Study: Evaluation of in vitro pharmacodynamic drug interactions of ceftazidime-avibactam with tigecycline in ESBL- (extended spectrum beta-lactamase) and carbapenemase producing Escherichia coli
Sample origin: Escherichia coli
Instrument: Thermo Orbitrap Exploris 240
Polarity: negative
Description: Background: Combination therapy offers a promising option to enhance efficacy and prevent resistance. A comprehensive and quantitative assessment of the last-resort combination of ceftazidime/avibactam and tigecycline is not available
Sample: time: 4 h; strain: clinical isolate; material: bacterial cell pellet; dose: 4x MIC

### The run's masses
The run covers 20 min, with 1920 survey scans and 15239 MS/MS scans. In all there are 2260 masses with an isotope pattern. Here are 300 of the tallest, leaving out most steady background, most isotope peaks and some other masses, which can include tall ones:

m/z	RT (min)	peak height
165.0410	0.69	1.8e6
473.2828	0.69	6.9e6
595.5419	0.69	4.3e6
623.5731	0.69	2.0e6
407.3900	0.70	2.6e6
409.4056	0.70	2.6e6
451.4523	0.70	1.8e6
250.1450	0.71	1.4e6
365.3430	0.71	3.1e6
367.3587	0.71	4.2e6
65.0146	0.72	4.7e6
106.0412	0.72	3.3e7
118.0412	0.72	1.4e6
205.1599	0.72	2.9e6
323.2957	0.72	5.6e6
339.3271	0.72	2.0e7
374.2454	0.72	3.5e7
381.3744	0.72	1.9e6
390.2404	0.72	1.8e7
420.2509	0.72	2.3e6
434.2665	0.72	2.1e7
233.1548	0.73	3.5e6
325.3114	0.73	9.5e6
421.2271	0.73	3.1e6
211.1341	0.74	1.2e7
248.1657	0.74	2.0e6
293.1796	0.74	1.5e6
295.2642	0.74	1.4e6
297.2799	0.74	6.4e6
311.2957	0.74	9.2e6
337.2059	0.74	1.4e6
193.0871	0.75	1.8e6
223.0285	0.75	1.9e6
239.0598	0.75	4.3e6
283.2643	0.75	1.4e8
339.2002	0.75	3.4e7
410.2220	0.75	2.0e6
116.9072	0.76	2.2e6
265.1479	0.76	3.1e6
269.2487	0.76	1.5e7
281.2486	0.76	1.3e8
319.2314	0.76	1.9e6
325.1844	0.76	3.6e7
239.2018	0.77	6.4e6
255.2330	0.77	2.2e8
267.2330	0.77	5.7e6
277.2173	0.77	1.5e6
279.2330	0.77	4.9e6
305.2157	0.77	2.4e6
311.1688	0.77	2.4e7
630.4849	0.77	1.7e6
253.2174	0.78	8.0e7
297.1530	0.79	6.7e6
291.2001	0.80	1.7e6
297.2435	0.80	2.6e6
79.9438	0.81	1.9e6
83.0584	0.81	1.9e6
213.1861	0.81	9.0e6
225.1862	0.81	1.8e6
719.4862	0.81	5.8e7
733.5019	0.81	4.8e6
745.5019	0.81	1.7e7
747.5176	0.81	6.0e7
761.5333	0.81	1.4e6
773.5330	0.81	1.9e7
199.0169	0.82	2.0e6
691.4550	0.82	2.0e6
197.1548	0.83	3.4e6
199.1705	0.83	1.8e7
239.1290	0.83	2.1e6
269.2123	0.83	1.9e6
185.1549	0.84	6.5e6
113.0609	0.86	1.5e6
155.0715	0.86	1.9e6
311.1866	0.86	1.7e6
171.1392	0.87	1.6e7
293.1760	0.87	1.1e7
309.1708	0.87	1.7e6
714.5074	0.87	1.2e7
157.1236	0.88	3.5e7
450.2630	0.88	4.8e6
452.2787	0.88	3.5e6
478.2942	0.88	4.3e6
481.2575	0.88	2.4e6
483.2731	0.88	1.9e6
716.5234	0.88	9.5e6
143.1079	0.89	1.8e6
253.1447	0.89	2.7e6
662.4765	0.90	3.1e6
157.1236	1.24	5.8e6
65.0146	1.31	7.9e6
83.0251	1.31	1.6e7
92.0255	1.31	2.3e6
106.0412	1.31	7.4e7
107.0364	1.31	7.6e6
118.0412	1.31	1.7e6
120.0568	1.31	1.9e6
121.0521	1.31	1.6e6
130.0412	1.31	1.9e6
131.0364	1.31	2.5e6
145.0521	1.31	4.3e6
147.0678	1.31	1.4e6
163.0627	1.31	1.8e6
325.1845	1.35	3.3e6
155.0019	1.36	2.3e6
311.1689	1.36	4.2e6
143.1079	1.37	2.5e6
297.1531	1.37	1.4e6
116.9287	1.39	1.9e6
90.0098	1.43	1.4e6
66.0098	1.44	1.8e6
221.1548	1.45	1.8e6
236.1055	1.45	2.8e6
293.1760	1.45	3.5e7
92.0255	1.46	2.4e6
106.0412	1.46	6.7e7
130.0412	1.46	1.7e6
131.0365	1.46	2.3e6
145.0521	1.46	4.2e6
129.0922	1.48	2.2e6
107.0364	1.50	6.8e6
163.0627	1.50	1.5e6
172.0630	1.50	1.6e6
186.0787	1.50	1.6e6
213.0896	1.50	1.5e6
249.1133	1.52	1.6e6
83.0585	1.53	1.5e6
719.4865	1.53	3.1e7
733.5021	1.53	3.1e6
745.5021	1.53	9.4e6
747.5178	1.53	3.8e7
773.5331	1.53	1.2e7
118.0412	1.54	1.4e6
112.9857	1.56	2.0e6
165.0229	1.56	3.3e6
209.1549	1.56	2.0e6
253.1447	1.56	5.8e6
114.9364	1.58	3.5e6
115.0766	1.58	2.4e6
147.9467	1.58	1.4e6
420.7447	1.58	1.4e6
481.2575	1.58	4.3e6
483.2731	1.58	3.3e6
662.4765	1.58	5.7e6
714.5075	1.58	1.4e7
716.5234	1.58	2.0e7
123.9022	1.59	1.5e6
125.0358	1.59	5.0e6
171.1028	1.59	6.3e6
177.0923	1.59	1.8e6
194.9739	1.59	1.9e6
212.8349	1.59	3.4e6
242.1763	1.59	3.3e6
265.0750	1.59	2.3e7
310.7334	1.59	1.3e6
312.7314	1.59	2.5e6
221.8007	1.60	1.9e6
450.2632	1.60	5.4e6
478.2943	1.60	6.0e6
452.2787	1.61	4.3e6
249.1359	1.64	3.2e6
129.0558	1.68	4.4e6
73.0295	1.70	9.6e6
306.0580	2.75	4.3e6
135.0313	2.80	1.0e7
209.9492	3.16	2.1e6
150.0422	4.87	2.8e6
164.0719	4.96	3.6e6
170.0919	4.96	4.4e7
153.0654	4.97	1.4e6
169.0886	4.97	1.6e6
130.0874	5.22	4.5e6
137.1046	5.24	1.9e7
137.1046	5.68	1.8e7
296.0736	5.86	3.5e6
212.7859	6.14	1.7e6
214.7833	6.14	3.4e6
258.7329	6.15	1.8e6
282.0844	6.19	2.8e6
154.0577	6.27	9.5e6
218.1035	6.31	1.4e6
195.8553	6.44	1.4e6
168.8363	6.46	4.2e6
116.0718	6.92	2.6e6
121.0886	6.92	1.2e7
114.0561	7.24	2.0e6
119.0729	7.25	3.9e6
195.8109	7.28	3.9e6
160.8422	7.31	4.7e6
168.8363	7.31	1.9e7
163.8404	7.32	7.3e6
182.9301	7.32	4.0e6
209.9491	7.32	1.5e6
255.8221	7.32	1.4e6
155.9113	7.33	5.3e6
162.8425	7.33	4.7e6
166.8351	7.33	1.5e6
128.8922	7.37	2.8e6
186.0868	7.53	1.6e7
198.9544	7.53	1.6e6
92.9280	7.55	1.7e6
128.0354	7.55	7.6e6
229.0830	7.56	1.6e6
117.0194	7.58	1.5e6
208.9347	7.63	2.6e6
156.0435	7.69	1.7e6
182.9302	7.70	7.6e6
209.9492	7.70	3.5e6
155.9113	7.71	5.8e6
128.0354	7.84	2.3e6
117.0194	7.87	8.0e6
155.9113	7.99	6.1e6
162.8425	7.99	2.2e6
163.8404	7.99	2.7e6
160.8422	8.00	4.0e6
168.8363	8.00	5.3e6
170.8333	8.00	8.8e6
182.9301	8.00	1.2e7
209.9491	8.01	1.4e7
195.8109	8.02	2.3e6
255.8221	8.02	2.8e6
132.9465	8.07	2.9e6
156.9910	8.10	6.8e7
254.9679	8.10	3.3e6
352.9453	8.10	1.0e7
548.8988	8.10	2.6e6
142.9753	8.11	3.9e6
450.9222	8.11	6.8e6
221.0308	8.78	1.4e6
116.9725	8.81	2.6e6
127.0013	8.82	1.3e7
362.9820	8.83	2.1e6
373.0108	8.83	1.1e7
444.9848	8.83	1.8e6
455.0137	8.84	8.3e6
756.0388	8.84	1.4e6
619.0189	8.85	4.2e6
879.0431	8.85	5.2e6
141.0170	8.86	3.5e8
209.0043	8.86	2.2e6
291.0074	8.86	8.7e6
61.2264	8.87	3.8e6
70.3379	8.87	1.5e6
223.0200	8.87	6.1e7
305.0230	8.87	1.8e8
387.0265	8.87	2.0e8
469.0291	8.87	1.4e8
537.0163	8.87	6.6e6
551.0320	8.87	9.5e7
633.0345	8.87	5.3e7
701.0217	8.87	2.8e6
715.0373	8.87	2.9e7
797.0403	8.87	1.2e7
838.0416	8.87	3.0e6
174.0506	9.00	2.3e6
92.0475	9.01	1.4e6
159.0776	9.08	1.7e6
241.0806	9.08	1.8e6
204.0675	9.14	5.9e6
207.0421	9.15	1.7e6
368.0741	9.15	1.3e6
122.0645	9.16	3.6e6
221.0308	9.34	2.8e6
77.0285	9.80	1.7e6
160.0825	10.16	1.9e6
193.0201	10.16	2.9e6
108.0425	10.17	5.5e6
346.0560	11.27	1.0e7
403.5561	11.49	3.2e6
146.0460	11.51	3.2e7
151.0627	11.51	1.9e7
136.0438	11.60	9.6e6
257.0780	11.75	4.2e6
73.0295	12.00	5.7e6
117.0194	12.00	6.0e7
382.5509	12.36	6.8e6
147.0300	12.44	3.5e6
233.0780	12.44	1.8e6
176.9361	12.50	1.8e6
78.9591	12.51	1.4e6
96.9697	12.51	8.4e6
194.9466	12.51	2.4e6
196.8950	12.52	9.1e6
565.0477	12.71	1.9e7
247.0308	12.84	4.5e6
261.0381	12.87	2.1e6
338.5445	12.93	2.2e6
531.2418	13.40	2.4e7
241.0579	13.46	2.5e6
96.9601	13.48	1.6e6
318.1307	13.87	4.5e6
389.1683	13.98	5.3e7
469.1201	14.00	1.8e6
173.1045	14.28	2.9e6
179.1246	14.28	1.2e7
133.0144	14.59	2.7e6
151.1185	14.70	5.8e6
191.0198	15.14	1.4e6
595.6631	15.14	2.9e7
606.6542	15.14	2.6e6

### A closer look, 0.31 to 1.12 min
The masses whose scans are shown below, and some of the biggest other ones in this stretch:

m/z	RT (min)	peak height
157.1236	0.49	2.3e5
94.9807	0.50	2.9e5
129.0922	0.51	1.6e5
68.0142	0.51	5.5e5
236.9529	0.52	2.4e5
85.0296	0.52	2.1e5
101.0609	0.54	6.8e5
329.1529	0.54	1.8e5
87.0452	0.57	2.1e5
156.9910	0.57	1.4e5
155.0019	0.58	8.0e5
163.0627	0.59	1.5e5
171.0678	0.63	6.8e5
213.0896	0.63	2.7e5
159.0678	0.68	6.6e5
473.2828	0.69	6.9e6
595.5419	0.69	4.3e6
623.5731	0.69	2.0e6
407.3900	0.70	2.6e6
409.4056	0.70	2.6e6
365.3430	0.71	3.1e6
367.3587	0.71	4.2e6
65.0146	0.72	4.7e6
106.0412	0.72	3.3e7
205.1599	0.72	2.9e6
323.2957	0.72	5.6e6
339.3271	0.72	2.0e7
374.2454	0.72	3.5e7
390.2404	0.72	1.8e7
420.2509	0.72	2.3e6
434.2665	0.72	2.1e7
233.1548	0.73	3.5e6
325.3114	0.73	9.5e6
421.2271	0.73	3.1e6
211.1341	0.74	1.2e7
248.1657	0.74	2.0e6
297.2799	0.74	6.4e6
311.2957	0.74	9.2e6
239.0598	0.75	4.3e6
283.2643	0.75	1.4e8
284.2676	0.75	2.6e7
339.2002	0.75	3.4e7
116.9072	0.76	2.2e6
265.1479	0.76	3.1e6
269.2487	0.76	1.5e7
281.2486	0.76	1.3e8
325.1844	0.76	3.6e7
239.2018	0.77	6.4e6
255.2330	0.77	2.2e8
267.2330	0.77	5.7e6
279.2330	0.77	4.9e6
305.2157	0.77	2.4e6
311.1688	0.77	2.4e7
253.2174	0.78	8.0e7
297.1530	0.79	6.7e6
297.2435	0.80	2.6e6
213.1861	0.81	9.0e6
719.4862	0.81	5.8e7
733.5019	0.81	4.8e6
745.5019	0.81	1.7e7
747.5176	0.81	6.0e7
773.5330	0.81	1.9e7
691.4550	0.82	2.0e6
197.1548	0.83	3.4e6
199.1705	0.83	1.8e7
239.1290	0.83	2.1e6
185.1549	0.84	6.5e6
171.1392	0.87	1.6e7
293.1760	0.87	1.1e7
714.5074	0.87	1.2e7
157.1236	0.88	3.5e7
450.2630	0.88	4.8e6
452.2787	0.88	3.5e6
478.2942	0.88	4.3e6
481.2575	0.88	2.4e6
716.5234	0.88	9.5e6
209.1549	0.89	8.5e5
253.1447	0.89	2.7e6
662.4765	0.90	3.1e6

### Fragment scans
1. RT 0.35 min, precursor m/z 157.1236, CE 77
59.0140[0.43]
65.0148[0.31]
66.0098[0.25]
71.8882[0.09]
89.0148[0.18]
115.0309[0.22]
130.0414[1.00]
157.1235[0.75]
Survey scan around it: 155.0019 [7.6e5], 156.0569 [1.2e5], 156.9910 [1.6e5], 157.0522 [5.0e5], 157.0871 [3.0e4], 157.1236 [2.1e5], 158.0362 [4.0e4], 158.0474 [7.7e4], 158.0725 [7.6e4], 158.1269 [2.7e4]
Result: Ion C9H17O2-, likely [M-H]- of C9H18O2; structure open. The spectrum may be mixed.

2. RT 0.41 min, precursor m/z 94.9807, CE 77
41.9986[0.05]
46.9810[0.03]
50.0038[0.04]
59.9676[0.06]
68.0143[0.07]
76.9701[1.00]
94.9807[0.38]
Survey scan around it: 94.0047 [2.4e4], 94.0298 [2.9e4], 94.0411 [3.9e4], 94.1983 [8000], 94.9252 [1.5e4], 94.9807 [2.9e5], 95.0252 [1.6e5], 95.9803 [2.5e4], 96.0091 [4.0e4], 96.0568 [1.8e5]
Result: Ion CH3O3S-, likely [M-H]- of CH4O3S; structure open. A better scan would help confirm this. Confidence 0.72.
Possible structures for CH4O3S [M-H]- (probability):
  Methanesulfonic acid, CS(=O)(=O)O (0.29)
  C=S(=O)(O)O (0.05)
  hydroxymethanesulfinic acid, O=S(O)CO (0.03)
  not listed (0.63)
Peak assignments:
  76.9701 = CHO2S- loss of H2O
  94.9807 = precursor

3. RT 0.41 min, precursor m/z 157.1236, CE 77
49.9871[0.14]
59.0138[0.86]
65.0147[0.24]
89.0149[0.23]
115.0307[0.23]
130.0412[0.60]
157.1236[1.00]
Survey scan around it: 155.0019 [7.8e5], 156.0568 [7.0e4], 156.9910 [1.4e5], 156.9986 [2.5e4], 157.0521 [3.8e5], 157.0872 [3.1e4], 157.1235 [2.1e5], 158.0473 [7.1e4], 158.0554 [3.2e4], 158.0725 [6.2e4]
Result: Ion C9H17O2-, likely [M-H]- of C9H18O2; structure open. The spectrum may be mixed.

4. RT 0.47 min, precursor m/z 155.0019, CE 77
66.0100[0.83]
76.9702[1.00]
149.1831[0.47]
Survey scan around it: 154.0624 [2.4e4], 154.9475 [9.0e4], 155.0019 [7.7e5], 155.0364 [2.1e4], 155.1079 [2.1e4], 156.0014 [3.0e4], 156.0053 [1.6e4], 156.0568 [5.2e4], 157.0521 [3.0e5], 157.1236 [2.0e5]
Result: Tentative composition C3H7O5S-. A better scan would help confirm this.

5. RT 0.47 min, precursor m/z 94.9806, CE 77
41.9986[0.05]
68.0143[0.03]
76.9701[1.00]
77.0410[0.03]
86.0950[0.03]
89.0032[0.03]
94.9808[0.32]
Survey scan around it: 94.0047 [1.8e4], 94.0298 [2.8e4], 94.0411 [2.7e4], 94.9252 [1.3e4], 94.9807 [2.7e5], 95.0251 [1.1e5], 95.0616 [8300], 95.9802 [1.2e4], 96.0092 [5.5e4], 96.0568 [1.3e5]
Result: Composition CH3O3S-; not identified further. A better scan would help confirm this. Confidence 0.90.
Possible structures for CH4O3S [M-H]- (probability):
  Methanesulfonic acid, CS(=O)(=O)O (0.11)
  C=S(=O)(O)O (0.03)
  not listed (0.86)
Peak assignments:
  76.9701 = CHO2S- loss of H2O
  94.9808 = precursor

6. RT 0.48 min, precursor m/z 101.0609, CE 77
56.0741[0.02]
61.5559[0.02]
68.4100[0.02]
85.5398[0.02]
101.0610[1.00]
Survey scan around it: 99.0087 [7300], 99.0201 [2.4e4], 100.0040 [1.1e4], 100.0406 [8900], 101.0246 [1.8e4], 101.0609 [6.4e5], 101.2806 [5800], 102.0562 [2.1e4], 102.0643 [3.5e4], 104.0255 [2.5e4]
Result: Composition C5H9O2-; not identified further. A better scan would help confirm this.

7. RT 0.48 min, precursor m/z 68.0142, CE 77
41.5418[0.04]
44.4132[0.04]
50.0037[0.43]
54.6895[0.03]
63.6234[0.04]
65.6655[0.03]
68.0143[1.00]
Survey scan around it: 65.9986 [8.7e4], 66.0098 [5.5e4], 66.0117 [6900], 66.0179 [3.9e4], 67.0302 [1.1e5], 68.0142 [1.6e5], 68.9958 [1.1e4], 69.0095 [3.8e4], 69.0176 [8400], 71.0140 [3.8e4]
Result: Ion C3H2NO-, likely [M-H]- of C3H3NO; structure open. A better scan would help confirm this. Confidence 0.85.
Peak assignments:
  50.0037 = C3N- loss of H2O
  68.0143 = precursor

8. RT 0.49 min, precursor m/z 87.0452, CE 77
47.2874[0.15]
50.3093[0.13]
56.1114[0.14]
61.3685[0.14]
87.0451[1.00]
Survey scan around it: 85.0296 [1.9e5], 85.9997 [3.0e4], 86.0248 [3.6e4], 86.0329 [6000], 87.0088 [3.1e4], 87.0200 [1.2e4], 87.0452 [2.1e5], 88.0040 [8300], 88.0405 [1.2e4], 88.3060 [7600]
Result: Tentative composition C4H7O2-. A better scan would help confirm this.

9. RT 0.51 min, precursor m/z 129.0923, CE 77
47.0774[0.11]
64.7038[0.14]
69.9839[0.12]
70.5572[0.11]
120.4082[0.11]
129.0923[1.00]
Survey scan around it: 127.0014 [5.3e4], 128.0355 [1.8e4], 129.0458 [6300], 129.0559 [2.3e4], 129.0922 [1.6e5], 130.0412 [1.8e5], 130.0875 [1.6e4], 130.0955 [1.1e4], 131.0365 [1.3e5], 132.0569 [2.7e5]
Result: Composition C7H13O2-; not identified further. A better scan would help confirm this.

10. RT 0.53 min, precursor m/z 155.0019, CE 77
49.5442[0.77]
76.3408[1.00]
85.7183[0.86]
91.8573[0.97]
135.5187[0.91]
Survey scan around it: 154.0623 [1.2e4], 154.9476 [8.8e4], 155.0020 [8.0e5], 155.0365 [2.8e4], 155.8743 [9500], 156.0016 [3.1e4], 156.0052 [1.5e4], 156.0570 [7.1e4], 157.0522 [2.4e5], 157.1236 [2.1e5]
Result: Tentative composition C3H7O5S-. A better scan would help confirm this.

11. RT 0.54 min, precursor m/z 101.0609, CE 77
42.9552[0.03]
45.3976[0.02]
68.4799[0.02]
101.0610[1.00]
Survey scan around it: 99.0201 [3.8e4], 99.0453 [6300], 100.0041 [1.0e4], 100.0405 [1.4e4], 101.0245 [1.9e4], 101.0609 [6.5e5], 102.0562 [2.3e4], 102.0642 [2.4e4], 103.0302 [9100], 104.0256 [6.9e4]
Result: Tentative composition C5H9O2-. A better scan would help confirm this.

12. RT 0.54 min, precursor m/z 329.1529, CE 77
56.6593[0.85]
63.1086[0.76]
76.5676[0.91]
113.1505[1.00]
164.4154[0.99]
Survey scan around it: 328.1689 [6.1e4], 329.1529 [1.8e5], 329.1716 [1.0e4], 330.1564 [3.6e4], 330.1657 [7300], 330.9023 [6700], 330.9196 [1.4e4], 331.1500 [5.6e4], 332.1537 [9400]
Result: Tentative composition C17H26ClO4-. A better scan would help confirm this. Some main peaks are unassigned, so the spectrum may be mixed.

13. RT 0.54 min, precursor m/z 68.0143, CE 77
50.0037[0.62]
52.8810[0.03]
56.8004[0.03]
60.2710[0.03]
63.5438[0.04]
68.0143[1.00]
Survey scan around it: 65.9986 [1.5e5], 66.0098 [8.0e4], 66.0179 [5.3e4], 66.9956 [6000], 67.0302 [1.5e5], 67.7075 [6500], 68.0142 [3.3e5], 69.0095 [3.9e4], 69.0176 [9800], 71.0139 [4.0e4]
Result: Ion C3H2NO-, likely [M-H]- of C3H3NO; structure open. A better scan would help confirm this. Confidence 0.85.
Peak assignments:
  50.0037 = C3N- loss of H2O
  68.0143 = precursor

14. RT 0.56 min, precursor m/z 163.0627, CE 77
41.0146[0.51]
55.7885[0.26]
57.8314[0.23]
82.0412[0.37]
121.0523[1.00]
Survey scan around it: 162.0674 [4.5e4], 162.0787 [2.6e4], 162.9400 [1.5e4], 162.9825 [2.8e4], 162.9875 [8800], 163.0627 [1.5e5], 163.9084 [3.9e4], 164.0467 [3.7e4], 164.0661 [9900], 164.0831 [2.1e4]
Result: Ion C7H7N4O-, likely [M-H]- of C7H8N4O; structure open. Confidence 0.91.
Peak assignments:
  82.0412 = C3H4N3- loss of C4H3NO
  121.0523 = C5H5N4- loss of C2H2O

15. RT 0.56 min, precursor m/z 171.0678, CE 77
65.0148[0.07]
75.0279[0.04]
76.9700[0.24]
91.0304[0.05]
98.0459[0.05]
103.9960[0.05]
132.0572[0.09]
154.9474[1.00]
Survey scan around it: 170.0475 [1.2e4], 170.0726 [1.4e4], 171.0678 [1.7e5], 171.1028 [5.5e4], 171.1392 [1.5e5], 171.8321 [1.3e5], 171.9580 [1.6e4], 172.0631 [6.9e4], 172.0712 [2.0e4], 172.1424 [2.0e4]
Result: Tentative composition C9H7N4-. A better scan would help confirm this. Some main peaks are unassigned, so the spectrum may be mixed. The spectrum may be mixed.

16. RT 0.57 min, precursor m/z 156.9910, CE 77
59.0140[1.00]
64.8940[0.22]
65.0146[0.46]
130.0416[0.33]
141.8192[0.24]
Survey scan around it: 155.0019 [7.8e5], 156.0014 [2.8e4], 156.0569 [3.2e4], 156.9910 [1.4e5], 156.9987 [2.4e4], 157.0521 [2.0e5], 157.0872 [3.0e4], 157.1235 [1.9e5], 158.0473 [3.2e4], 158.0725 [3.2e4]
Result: Mass differences fit H3PO4 to 59.0140. The spectrum may be mixed.

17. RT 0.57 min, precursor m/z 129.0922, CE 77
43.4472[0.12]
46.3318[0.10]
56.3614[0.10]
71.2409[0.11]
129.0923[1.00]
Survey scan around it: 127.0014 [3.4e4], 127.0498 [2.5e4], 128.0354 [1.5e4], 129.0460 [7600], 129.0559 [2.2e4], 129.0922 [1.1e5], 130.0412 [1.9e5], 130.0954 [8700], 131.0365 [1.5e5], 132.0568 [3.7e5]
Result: Composition C7H13O2-; not identified further. A better scan would help confirm this.

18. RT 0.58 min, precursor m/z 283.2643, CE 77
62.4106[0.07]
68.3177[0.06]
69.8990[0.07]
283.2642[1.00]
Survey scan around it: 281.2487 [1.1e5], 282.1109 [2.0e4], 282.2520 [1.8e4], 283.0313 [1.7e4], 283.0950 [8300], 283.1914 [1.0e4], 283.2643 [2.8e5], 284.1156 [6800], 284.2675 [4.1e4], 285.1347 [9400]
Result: Tentative composition C18H35O2-. A better scan would help confirm this.

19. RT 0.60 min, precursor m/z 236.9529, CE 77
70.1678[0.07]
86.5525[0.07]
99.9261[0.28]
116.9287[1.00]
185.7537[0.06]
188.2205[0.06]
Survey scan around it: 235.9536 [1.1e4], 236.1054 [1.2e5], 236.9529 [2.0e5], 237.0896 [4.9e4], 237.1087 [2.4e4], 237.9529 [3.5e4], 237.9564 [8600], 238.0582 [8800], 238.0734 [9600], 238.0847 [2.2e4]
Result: Reads as inorganic or metal-containing ion. A better scan would help confirm this. Confidence 0.78.

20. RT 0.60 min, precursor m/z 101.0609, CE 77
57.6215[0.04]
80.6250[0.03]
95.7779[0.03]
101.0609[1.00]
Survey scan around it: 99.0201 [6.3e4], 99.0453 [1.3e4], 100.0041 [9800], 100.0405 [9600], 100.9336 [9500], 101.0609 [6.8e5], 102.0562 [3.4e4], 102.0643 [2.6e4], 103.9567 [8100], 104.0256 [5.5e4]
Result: Tentative composition C5H9O2-. A better scan would help confirm this.

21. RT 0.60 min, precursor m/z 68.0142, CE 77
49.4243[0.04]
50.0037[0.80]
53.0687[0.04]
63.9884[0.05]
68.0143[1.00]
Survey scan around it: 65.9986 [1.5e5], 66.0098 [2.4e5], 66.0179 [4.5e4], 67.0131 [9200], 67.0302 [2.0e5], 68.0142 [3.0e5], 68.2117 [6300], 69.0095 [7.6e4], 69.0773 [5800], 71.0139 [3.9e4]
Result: Ion C3H2NO-, likely [M-H]- of C3H3NO; structure open. Confidence 0.89.
Peak assignments:
  50.0037 = C3N- loss of H2O
  68.0143 = precursor

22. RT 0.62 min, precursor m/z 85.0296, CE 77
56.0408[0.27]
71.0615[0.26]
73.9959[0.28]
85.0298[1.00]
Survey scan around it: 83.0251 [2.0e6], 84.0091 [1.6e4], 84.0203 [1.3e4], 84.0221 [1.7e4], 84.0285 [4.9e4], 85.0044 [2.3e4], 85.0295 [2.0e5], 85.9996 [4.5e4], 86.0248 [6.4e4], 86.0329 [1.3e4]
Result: Tentative composition C4H5O2-.

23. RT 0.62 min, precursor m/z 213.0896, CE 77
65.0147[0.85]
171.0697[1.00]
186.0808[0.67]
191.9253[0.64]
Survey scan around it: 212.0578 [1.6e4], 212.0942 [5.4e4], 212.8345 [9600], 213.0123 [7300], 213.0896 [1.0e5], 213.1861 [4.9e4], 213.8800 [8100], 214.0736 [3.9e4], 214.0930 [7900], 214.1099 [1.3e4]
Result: Tentative composition C10H9N6-. A better scan would help confirm this. Some main peaks are unassigned, so the spectrum may be mixed.

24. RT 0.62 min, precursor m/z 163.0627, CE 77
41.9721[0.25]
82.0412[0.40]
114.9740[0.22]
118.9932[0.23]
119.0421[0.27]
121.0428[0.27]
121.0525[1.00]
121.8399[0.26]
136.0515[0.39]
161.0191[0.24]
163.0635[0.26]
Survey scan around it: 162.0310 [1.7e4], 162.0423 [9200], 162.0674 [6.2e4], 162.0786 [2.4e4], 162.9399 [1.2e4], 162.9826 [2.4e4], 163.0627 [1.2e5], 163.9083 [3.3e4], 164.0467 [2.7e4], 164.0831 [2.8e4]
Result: Ion C7H7N4O-, likely [M-H]- of C7H8N4O; structure open. A better scan would help confirm this. Confidence 0.86.
Possible structures for C7H8N4O [M-H]- (probability):
  2,5-dimethyl-1H-[1,2,4]triazolo[1,5-a]pyrimidin-7-one, Cc1cc(=O)n2[nH]c(C)nc2n1 (0.08)
  N-(4-cyano-1-methylpyrazol-5-yl)acetamide, CC(=O)Nc1c(C#N)cnn1C (0.04)
  not listed (0.88)
Peak assignments:
  82.0412 = C3H4N3- loss of C4H3NO
  121.0525 = C5H5N4- loss of C2H2O
  136.0515 = C6H6N3O- loss of HCN
  163.0635 = precursor

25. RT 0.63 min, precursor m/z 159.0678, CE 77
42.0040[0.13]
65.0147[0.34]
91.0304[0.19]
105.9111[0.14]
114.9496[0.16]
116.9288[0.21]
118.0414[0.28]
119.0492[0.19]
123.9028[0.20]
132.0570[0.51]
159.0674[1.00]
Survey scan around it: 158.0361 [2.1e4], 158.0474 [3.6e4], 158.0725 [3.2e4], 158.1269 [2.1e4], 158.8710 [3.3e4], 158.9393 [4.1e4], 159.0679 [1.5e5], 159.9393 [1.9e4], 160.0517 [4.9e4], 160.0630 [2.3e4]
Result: Ion C8H7N4-, likely [M-H]- of C8H8N4; structure open. Confidence 0.76.
Peak assignments:
  65.0147 = C3HN2- loss of C5H6N2
  91.0304 = C5H3N2- loss of C3H4N2
  118.0414 = C6H4N3- loss of C2H3N
  119.0492 = C6H5N3-•
  132.0570 = C7H6N3- loss of HCN
  159.0674 = precursor

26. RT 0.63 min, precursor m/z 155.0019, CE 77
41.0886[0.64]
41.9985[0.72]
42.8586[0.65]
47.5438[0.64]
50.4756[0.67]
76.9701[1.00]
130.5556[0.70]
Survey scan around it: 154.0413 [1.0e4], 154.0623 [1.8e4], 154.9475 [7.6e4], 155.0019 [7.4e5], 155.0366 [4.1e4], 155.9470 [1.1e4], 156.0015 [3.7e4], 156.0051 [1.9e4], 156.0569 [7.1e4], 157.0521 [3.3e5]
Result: Tentative composition C3H7O5S-. Another ion of the same compound would help confirm this.

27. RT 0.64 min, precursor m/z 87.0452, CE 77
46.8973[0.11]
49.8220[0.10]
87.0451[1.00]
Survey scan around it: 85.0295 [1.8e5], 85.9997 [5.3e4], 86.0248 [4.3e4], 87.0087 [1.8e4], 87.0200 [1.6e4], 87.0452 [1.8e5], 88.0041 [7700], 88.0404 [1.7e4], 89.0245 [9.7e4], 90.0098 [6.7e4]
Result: Tentative composition C4H7O2-. A better scan would help confirm this.

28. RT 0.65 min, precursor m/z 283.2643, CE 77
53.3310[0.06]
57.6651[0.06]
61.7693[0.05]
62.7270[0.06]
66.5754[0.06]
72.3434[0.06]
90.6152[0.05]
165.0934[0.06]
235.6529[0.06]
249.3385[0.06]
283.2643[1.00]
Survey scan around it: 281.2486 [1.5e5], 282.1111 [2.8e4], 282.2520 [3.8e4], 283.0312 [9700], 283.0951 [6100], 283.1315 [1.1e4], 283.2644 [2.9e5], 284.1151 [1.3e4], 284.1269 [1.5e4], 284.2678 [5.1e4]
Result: Composition C18H35O2-; not identified further. A better scan would help confirm this.

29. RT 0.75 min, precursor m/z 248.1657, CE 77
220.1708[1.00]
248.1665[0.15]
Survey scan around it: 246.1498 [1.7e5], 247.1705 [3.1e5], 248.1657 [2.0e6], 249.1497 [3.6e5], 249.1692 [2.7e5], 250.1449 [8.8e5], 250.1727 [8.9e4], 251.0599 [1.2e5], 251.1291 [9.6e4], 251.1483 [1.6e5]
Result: Tentative composition C15H22NO2-. Confidence 0.81.
Peak assignments:
  220.1708 = C14H22NO- loss of CO
  248.1665 = precursor

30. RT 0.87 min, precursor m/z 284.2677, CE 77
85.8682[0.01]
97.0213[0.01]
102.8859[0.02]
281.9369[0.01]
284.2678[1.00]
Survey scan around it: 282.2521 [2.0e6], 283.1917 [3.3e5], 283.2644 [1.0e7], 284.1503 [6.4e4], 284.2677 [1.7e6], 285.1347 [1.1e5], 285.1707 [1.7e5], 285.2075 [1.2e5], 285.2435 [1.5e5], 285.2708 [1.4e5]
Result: Tentative composition C18H35O2-. What was isolated is the M+1 isotope of that ion.

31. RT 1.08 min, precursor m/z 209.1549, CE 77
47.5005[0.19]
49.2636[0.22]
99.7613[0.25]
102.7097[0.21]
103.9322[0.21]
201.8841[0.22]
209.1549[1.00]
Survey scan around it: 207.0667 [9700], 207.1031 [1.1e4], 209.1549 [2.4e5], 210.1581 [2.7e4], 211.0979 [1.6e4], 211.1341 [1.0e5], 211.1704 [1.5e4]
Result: Composition C13H21O2-; not identified further. A better scan would help confirm this. Some main peaks are unassigned, so the spectrum may be mixed.

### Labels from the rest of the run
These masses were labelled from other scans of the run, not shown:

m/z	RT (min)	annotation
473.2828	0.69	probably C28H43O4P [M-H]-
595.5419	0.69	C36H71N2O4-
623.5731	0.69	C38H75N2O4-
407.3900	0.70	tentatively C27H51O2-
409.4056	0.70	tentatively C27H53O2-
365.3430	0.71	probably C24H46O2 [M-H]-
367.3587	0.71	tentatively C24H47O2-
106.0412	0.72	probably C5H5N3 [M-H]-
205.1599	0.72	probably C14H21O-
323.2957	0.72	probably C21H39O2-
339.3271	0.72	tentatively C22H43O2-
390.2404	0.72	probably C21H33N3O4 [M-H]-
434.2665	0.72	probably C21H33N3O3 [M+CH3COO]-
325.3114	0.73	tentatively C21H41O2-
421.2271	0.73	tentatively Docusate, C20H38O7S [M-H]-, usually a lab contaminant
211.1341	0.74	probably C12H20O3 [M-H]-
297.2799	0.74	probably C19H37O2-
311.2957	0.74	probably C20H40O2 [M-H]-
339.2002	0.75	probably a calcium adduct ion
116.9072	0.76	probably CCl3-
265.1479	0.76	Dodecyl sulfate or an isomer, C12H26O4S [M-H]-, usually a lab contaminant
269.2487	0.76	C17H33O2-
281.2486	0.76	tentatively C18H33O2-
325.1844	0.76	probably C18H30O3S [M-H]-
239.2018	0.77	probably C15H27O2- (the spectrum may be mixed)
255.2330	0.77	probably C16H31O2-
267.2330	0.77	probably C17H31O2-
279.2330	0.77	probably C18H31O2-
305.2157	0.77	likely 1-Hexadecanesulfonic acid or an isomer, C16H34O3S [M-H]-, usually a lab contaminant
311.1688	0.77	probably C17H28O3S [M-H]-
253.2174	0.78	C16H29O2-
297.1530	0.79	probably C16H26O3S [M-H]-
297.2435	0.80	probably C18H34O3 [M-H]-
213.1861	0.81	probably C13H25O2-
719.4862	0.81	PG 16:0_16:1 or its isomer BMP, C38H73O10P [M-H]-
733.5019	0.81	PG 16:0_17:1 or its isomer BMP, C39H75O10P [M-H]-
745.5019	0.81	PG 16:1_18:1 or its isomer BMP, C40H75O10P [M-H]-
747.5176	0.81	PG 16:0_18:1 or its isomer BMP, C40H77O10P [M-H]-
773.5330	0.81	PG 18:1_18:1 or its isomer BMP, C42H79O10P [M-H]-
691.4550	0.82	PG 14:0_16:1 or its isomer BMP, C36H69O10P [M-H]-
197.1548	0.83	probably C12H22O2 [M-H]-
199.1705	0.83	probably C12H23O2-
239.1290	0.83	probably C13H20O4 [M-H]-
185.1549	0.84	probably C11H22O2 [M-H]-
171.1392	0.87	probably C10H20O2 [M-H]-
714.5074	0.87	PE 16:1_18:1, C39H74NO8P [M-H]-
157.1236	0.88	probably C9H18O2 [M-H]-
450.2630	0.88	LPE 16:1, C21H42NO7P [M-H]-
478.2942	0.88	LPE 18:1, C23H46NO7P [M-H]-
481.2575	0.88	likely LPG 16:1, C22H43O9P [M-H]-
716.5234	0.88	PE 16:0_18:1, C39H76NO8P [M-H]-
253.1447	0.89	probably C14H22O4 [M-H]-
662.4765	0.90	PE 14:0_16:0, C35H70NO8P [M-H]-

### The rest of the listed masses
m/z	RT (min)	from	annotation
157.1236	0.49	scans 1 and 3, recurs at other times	probably C9H18O2 [M-H]- (the spectrum may be mixed) (perhaps background, or a peak's tail)
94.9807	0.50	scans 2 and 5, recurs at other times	probably CH4O3S [M-H]- (perhaps background, or a peak's tail)
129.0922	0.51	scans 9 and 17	probably C7H13O2-
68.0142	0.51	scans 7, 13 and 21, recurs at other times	probably C3H3NO [M-H]- (perhaps background, or a peak's tail)
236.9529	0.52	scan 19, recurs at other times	probably an inorganic or metal-containing ion (perhaps background, or a peak's tail)
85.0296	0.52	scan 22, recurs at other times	tentatively C4H5O2- (perhaps background, or a peak's tail)
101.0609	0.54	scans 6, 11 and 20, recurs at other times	probably C5H9O2- (perhaps background, or a peak's tail)
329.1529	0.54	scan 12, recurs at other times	tentatively C17H26ClO4- (the spectrum may be mixed) (perhaps background, or a peak's tail)
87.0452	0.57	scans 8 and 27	tentatively C4H7O2-
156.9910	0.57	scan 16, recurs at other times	not assigned (perhaps background, or a peak's tail)
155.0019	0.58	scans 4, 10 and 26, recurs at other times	tentatively C3H7O5S- (perhaps background, or a peak's tail)
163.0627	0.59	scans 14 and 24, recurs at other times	probably C7H8N4O [M-H]- (perhaps background, or a peak's tail)
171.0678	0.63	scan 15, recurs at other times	tentatively C9H7N4- (the spectrum may be mixed) (perhaps background, or a peak's tail)
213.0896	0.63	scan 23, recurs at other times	tentatively C10H9N6- (the spectrum may be mixed) (perhaps background, or a peak's tail)
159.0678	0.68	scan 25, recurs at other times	probably C8H8N4 [M-H]- (perhaps background, or a peak's tail)
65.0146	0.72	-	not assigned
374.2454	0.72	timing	probably [M-H]- of the molecule that gives 434.2665 (C21H33N3O3)
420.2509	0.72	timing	probably [M+HCOO]- of the molecule that gives 434.2665 (C21H33N3O3)
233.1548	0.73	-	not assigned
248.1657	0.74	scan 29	tentatively C15H22NO2-
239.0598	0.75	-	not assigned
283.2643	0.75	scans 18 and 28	tentatively C18H35O2-
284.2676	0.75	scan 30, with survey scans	probably an isotope peak of 283.2643
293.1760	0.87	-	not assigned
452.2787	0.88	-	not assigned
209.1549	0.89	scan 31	probably C13H21O2- (the spectrum may be mixed)

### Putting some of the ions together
- At 0.72 min, 3 masses probably come from one molecule, C21H33N3O3: 434.2665 [M+CH3COO]-, 374.2454 [M-H]- and 420.2509 [M+HCOO]-.